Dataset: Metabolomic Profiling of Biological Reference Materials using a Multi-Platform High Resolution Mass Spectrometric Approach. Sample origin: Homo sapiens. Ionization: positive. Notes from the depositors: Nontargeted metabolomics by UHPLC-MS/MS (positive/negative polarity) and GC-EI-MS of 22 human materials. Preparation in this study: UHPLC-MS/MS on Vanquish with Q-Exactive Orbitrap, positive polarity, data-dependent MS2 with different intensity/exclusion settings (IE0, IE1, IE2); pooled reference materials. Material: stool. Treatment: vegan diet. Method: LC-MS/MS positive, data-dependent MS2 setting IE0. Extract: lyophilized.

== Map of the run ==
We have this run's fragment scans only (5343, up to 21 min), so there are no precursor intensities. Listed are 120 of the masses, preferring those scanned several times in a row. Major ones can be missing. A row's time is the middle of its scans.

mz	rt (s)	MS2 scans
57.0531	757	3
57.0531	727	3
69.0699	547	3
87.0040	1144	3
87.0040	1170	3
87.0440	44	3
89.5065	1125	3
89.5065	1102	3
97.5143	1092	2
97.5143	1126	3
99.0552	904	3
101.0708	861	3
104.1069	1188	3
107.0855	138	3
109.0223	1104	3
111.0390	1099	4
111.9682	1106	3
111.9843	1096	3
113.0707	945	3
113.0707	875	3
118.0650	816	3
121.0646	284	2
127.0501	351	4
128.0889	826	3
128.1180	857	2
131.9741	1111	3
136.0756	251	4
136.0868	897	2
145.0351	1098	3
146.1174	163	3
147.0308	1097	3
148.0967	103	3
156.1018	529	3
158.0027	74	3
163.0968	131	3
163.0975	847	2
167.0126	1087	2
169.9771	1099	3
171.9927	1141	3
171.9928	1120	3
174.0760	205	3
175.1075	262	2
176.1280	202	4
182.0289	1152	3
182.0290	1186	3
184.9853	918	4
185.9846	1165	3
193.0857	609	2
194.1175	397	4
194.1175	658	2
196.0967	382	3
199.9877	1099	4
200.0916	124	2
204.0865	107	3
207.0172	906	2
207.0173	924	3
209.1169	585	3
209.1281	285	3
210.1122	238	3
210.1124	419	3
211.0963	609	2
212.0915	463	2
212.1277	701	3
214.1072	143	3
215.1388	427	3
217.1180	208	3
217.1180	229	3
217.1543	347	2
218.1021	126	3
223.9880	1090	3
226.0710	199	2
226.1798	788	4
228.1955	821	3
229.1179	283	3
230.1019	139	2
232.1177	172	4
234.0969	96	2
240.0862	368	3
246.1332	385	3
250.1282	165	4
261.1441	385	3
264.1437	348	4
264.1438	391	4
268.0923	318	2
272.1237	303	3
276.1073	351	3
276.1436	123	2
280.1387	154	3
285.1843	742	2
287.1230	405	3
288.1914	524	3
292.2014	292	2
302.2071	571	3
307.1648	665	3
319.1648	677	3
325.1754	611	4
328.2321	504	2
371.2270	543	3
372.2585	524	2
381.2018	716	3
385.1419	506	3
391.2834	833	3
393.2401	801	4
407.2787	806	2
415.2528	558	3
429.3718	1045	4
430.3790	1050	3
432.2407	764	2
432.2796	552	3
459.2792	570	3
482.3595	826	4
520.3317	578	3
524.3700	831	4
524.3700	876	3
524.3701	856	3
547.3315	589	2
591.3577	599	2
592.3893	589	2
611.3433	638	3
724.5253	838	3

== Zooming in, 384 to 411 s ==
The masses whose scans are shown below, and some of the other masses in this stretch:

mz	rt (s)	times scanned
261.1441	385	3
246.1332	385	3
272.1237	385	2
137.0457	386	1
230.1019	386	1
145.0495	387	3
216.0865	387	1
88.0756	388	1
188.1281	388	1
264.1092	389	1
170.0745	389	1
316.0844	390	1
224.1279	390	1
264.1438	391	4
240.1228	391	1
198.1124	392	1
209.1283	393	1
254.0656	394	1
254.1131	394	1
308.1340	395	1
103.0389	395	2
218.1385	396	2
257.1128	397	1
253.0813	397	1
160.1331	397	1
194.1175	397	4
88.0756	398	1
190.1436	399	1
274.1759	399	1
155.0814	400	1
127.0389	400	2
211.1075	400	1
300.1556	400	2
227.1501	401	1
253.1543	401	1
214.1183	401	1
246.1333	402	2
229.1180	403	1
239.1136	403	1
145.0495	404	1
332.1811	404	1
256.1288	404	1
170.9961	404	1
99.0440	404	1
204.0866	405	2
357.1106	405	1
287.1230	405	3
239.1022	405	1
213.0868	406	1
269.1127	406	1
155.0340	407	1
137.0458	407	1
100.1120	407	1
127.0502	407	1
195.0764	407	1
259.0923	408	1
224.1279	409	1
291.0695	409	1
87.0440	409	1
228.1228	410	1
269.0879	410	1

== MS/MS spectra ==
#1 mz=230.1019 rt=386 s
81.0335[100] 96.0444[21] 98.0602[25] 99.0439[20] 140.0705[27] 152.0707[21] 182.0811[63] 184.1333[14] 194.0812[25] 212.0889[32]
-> Composition C10H16NO5+; not identified further.

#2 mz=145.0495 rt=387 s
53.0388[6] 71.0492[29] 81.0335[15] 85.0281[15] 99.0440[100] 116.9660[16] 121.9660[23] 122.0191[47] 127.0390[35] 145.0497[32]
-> Assigned ions: 127.0390 C6H7O3+, 99.0440 C5H7O2+, 85.0281 C4H5O2+, 81.0335 C5H5O+, 71.0492 C4H7O+, 53.0388 C4H5+. Composition C6H9O4+; not identified further.

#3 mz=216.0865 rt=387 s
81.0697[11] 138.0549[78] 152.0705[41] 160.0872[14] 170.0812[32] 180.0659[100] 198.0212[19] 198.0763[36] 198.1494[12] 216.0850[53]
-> Assigned ions: 198.0763 C9H12NO4+, 180.0659 C9H10NO3+, 170.0812 C8H12NO3+, 152.0705 C8H10NO2+, 138.0549 C7H8NO2+, 81.0697 C6H9+. Likely formula C9H13NO5 ([M+H]+, ion C9H14NO5+).

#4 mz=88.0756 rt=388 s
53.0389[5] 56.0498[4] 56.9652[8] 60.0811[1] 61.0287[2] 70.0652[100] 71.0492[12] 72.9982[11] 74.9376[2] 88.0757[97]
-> Assigned ions: 71.0492 C4H7O+, 70.0652 C4H8N+. Likely formula C4H9NO ([M+H]+, ion C4H10NO+).
Candidates for C4H9NO [M+H]+, with the chance of each:
- 3-iminobutan-2-ol, CC(=N)C(C)O 10%
- 4-iminobutan-2-ol, CC(O)CC=N 8%
- 4-iminobutan-1-ol, N=CCCCO 5%
- not listed 77%

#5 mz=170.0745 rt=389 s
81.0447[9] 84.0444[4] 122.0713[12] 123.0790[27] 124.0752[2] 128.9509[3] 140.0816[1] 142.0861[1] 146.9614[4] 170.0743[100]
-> Neutral losses: CH4S to 122.0713. Likely formula C7H11N3S ([M+H]+, ion C7H12N3S+). Likely class: Diazines.
Candidates for C7H11N3S [M+H]+, with the chance of each:
- 2-methyl-5-(methylsulfanylmethyl)pyrimidin-4-amine, CSCc1cnc(C)nc1N 47%
- not listed 53%

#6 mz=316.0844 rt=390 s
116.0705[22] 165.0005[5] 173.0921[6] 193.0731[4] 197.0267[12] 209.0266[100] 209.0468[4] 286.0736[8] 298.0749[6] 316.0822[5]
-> Best ion formula, uncertain: C13H18NO6S+.

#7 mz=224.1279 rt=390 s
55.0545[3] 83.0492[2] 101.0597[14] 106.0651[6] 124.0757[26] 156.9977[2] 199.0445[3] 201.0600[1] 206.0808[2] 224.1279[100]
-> Fragment formulas: 124.0757 C7H10NO+, 106.0651 C7H8N+, 101.0597 C5H9O2+, 55.0545 C4H7+. Composition C12H18NO3+; not identified further.

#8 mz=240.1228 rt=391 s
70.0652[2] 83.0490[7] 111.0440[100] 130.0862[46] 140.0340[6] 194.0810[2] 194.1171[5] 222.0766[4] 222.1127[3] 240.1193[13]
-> Likely formula C12H17NO4 ([M+H]+, ion C12H18NO4+). Likely class: Carboxylic acids and derivatives.
Candidates for C12H17NO4 [M+H]+, with the chance of each:
- O=C(O)C1(NCc2ccc(CO)o2)CCCC1 13%
- not listed 87%

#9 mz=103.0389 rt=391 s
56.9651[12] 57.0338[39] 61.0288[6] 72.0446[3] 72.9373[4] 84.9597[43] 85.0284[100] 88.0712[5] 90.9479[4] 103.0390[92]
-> Peaks explained: 85.0284 C4H5O2+, 61.0288 C2H5O2+, 57.0338 C3H5O+. Likely formula C4H6O3 ([M+H]+, ion C4H7O3+).
Candidates for C4H6O3 [M+H]+, with the chance of each:
- Acetoacetic acid, CC(=O)CC(=O)O 9%
- O=C1CC(O)CO1 6%
- 3,4-dihydroxybut-3-en-2-one, CC(=O)C(O)=CO 5%
- not listed 80%

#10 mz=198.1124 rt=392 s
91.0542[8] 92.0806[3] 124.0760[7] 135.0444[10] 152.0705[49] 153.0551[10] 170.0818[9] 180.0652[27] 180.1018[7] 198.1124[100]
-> Composition C10H16NO3+; not identified further.

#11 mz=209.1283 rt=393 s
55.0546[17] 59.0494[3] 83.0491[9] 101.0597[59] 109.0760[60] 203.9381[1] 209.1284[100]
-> Composition C11H17N2O2+; not identified further.

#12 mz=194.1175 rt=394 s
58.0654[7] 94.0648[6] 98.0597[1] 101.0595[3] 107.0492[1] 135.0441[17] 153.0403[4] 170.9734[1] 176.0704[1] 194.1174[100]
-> Composition C11H16NO2+; not identified further.
Candidates for C11H16NO2 [M]+, with the chance of each:
- (4-carboxyphenyl)methyl-trimethylazanium, C[N+](C)(C)Cc1ccc(C(=O)O)cc1 18%
- (3-carboxyphenyl)methyl-trimethylazanium, C[N+](C)(C)Cc1cccc(C(=O)O)c1 4%
- not listed 78%

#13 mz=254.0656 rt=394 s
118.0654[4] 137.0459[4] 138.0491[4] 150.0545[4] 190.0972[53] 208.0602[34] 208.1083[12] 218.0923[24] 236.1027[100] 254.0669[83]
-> Neutral losses: CH2O2 to 208.0602. Best ion formula, uncertain: C11H12NO6+. This ion alone may not settle the call.

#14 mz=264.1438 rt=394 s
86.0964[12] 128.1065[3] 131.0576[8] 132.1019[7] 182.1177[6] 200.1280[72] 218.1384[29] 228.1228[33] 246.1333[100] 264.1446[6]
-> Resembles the [M+H]+ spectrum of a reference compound (CC(C)CC(NC(C=O)C(O)C(O)C(O)CO)C(=O)O, m/z 294.1547); the precursor differs by -CH2O. 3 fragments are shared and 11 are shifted. So [M+H]+ of C11H21NO6. The scaffold is a hypothesis.

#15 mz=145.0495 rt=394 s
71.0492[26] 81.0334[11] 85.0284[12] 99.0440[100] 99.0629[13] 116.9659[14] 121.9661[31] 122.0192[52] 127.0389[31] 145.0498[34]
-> Composition C6H9O4+; not identified further.

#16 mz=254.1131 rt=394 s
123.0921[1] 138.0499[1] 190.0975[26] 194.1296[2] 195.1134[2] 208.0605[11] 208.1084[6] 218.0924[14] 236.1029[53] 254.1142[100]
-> Likely formula C11H15N3O4 ([M+H]+, ion C11H16N3O4+).
Candidates for C11H15N3O4 [M+H]+, with the chance of each:
- CC(=O)CCC(=O)NC(Cc1cnc[nH]1)C(=O)O (in silico) 5%
- 2-[(4,6-dimethylpyrimidin-2-yl)amino]pentanedioic acid, Cc1cc(C)nc(NC(CCC(=O)O)C(=O)O)n1 5%
- not listed 90%

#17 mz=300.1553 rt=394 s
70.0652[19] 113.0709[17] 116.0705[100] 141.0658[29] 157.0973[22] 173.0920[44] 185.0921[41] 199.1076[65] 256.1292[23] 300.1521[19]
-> Fragment formulas: 199.1076 C9H15N2O3+, 173.0920 C7H13N2O3+, 116.0705 C5H10NO2+. Likely formula C13H21N3O5 ([M+H]+, ion C13H22N3O5+). Likely class: Carboxylic acids and derivatives.
Candidates, with the chance of each:
- Thr-Thr-Pro, CC(O)C(N)C(=O)NC(C(=O)N1CCCC1C(=O)O)C(C)O as [M+H-H2O]+ 15%
- CC=C(N)C(=O)NC(C(=O)N1CCCC1C(=O)O)C(C)O as [M+H]+ (in silico) 4%
- not listed 81%

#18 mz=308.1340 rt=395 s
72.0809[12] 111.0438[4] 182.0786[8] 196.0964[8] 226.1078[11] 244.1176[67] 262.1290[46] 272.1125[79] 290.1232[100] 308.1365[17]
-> Fragment formulas: 290.1232 C12H20NO7+, 272.1125 C12H18NO6+, 262.1290 C11H20NO6+, 244.1176 C11H18NO5+, 226.1078 C11H16NO4+, 72.0809 C4H10N+. Likely formula C12H21NO8 ([M+H]+, ion C12H22NO8+). Likely class: Carboxylic acids and derivatives.
Candidates for C12H21NO8 [M+H]+, with the chance of each:
- CC(C)CC(NC(=O)C1OC(O)C(O)C(O)C1O)C(=O)O (in silico) 10%
- not listed 90%

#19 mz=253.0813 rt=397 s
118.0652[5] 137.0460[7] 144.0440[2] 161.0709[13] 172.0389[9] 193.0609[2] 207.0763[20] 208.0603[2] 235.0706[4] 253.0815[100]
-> Best ion formula, uncertain: C11H13N2O5+. This ion alone may not settle the call.

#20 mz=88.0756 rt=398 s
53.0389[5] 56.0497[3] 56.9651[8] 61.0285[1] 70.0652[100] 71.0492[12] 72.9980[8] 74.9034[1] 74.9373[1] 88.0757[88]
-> Likely formula C4H9NO ([M+H]+, ion C4H10NO+).
Candidates for C4H9NO [M+H]+, with the chance of each:
- 3-iminobutan-2-ol, CC(=N)C(C)O 10%
- 4-iminobutan-2-ol, CC(O)CC=N 8%
- 4-iminobutan-1-ol, N=CCCCO 5%
- not listed 77%

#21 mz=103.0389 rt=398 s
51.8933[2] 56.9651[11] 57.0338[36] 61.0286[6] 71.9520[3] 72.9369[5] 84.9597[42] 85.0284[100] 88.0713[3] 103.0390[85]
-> Likely formula C4H6O3 ([M+H]+, ion C4H7O3+).
Candidates for C4H6O3 [M+H]+, with the chance of each:
- Acetoacetic acid, CC(=O)CC(=O)O 9%
- O=C1CC(O)CO1 6%
- 3,4-dihydroxybut-3-en-2-one, CC(=O)C(O)=CO 5%
- not listed 80%

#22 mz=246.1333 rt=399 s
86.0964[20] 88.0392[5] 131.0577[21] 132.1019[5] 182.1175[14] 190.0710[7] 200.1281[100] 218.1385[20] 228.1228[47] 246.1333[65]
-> Peaks explained: 228.1228 C11H18NO4+, 218.1385 C10H20NO4+, 200.1281 C10H18NO3+, 86.0964 C5H12N+. Composition C11H20NO5+; not identified further. Likely class: Carboxylic acids and derivatives.

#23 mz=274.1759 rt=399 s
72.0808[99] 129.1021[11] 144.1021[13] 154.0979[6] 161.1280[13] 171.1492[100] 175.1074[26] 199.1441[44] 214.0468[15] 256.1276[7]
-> Neutral losses: C2H5NO2 to 199.1441. Tentatively Val-Val-Gly, CC(C)C(N)C(=O)NC(C(=O)NCC(=O)O)C(C)C or a related isomer (C12H23N3O4, [M+H]+).

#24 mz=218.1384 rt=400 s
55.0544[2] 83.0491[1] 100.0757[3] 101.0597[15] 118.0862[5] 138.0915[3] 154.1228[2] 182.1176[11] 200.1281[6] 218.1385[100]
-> Fragment formulas: 200.1281 C10H18NO3+, 182.1176 C10H16NO2+, 118.0862 C5H12NO2+, 101.0597 C5H9O2+. Composition C10H20NO4+; not identified further.

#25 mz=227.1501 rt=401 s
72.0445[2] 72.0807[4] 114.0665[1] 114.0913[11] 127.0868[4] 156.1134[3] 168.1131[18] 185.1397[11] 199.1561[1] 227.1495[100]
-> Neutral losses: C2H2O to 185.1397. Likely formula C10H18N4O2 ([M+H]+, ion C10H19N4O2+).

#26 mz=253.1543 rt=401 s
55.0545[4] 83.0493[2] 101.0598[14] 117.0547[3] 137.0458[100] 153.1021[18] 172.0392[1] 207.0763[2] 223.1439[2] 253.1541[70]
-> Composition C13H21N2O3+; not identified further. A better scan would help confirm this.

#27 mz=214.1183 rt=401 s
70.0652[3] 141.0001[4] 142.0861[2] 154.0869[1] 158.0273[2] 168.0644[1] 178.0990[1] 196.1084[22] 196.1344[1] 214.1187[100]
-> Composition C9H16N3O3+; not identified further.

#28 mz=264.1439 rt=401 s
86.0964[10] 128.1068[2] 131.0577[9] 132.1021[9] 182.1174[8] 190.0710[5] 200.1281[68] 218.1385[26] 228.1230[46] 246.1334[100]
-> Fragment formulas: 246.1334 C11H20NO5+, 228.1230 C11H18NO4+, 218.1385 C10H20NO4+, 200.1281 C10H18NO3+. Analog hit: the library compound | CC(C)CC(NC(C=O)C(O)C(O)C(O)CO)C(=O)O | [M+H]+ | delta -30.0106 | -CH2O. (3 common, 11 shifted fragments) Formula C11H21NO6, [M+H]+. The link is tentative.

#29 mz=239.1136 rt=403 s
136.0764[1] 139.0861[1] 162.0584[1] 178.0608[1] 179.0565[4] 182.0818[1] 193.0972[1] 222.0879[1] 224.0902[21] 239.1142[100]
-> Best ion formula, uncertain: C10H15N4O3+. This ion alone may not settle the call.

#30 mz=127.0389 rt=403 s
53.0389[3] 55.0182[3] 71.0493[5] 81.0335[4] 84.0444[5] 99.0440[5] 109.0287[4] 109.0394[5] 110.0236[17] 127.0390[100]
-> Neutral losses: H2O to 109.0287, CO to 99.0440, CH2O2 to 81.0335, C2H2O3 to 53.0389. Composition C6H7O3+; not identified further.

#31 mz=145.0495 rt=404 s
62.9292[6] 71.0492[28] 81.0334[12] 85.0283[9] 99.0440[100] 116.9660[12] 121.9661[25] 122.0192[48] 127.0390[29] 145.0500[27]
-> Peaks explained: 127.0390 C6H7O3+, 99.0440 C5H7O2+, 71.0492 C4H7O+. Composition C6H9O4+; not identified further.

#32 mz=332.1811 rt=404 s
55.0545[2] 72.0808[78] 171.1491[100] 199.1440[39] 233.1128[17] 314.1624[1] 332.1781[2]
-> Fragments: 233.1128 C9H17N2O5+, 199.1440 C10H19N2O2+, 171.1491 C9H19N2O+, 72.0808 C4H10N+. Likely formula C14H25N3O6 ([M+H]+, ion C14H26N3O6+). Likely class: Polypeptides.
Candidates for C14H25N3O6 [M+H]+, with the chance of each:
- Val-Val-Asp, CC(C)C(N)C(=O)NC(C(=O)NC(CC(=O)O)C(=O)O)C(C)C 48%
- not listed 52%

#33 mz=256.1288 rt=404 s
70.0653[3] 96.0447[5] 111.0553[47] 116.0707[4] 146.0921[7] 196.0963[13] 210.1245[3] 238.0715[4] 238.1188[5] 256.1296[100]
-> Composition C11H18N3O4+; not identified further.

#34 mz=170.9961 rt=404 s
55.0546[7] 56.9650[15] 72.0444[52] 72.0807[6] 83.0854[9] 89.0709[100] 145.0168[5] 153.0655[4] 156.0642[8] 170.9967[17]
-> Not annotated.

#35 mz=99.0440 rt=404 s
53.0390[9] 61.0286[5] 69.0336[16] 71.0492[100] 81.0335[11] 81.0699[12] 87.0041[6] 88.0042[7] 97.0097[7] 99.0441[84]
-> Composition C5H7O2+; not identified further.
Candidates for C5H6O2 [M+H]+, with the chance of each:
- Furfuryl alcohol, OCc1ccco1 6%
- 2-oxopent-3-enal, CC=CC(=O)C=O 6%
- 2H-pyran-5-one, O=C1C=CCOC1 3%
- not listed 85%

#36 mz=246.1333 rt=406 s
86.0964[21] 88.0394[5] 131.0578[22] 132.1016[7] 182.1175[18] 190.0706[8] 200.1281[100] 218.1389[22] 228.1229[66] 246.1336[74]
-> Assigned product ions: 228.1229 C11H18NO4+, 218.1389 C10H20NO4+, 200.1281 C10H18NO3+. Composition C11H20NO5+; not identified further. Likely class: Carboxylic acids and derivatives.

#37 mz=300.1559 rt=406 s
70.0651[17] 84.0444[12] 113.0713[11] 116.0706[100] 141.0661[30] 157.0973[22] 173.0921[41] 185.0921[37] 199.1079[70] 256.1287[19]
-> Likely formula C13H21N3O5 ([M+H]+, ion C13H22N3O5+). Likely class: Carboxylic acids and derivatives.
Candidates, with the chance of each:
- Thr-Thr-Pro, CC(O)C(N)C(=O)NC(C(=O)N1CCCC1C(=O)O)C(C)O as [M+H-H2O]+ 15%
- CC=C(N)C(=O)NC(C(=O)N1CCCC1C(=O)O)C(C)O as [M+H]+ (in silico) 4%
- not listed 81%

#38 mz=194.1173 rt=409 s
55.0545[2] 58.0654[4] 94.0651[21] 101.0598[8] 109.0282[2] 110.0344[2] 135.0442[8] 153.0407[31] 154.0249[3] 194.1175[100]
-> Neutral losses: C3H9N to 135.0442. Assigned ions: 135.0442 C8H7O2+, 101.0598 C5H9O2+, 94.0651 C6H8N+. Likely formula C11H15NO2 ([M+H]+, ion C11H16NO2+).
Candidates for C11H15NO2 [M+H]+, with the chance of each:
- 4-(Butylamino)benzoic acid, CCCCNc1ccc(C(=O)O)cc1 13%
- not listed 87%

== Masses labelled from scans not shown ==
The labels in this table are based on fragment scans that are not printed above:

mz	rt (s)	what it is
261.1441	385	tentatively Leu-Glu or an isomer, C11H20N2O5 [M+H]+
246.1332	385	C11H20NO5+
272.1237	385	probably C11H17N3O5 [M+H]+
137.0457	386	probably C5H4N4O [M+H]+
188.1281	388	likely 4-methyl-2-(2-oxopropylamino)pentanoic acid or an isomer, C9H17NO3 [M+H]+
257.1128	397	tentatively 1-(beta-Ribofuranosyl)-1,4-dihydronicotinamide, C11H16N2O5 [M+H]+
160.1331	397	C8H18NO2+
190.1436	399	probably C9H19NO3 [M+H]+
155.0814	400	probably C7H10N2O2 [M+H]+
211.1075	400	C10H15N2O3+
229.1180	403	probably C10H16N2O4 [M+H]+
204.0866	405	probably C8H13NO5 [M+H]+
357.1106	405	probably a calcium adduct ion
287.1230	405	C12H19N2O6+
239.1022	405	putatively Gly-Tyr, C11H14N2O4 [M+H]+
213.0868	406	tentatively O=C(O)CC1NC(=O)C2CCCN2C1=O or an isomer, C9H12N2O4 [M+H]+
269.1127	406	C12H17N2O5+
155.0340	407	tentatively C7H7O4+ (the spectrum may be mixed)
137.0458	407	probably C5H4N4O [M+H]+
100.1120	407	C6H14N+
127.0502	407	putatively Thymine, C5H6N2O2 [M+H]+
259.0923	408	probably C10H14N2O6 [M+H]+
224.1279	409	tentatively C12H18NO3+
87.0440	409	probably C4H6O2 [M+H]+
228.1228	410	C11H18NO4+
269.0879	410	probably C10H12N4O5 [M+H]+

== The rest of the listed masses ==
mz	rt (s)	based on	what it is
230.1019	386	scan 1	C10H16NO5+
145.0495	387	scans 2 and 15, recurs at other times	C6H9O4+ (perhaps background, or a peak's tail)
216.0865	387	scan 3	probably C9H13NO5 [M+H]+
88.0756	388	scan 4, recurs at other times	probably C4H9NO [M+H]+ (perhaps background, or a peak's tail)
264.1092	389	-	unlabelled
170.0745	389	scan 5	probably C7H11N3S [M+H]+
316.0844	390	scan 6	tentatively C13H18NO6S+
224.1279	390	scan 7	C12H18NO3+
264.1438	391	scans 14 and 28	probably C11H21NO6 [M+H]+
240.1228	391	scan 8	probably C12H17NO4 [M+H]+
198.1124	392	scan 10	C10H16NO3+
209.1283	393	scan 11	C11H17N2O2+
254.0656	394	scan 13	tentatively C11H12NO6+
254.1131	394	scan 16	probably C11H15N3O4 [M+H]+
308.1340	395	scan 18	probably C12H21NO8 [M+H]+
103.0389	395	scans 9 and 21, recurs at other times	probably C4H6O3 [M+H]+ (perhaps background, or a peak's tail)
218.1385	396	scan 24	C10H20NO4+
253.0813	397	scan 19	tentatively C11H13N2O5+
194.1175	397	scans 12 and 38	probably C11H15NO2 [M+H]+
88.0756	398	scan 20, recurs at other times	probably C4H9NO [M+H]+ (perhaps background, or a peak's tail)
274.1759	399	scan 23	tentatively Val-Val-Gly or an isomer, C12H23N3O4 [M+H]+
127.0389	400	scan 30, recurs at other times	probably C6H7O3+ (perhaps background, or a peak's tail)
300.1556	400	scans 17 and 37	probably C13H21N3O5 [M+H]+
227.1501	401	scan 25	probably C10H18N4O2 [M+H]+
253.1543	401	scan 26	probably C13H21N2O3+
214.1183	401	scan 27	C9H16N3O3+
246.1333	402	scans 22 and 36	C11H20NO5+
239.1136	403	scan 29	tentatively C10H15N4O3+
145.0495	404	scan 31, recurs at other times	C6H9O4+ (perhaps background, or a peak's tail)
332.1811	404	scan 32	probably C14H25N3O6 [M+H]+
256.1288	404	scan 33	C11H18N3O4+
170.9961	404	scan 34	unlabelled
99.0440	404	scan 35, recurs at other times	C5H7O2+ (perhaps background, or a peak's tail)
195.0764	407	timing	probably [M+H-H2O]+ of the molecule that gives 213.0868 (tentatively O=C(O)CC1NC(=O)C2CCCN2C1=O or an isomer)
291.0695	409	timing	probably [M+Na]+ of the molecule that gives 269.0879 (C10H12N4O5)

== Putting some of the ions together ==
- At 406 s, 2 masses probably come from one molecule, tentatively O=C(O)CC1NC(=O)C2CCCN2C1=O or an isomer (C9H12N2O4): 213.0868 [M+H]+ and 195.0764 [M+H-H2O]+.
- At 410 s, 2 masses probably come from one molecule, C10H12N4O5: 269.0879 [M+H]+ and 291.0695 [M+Na]+.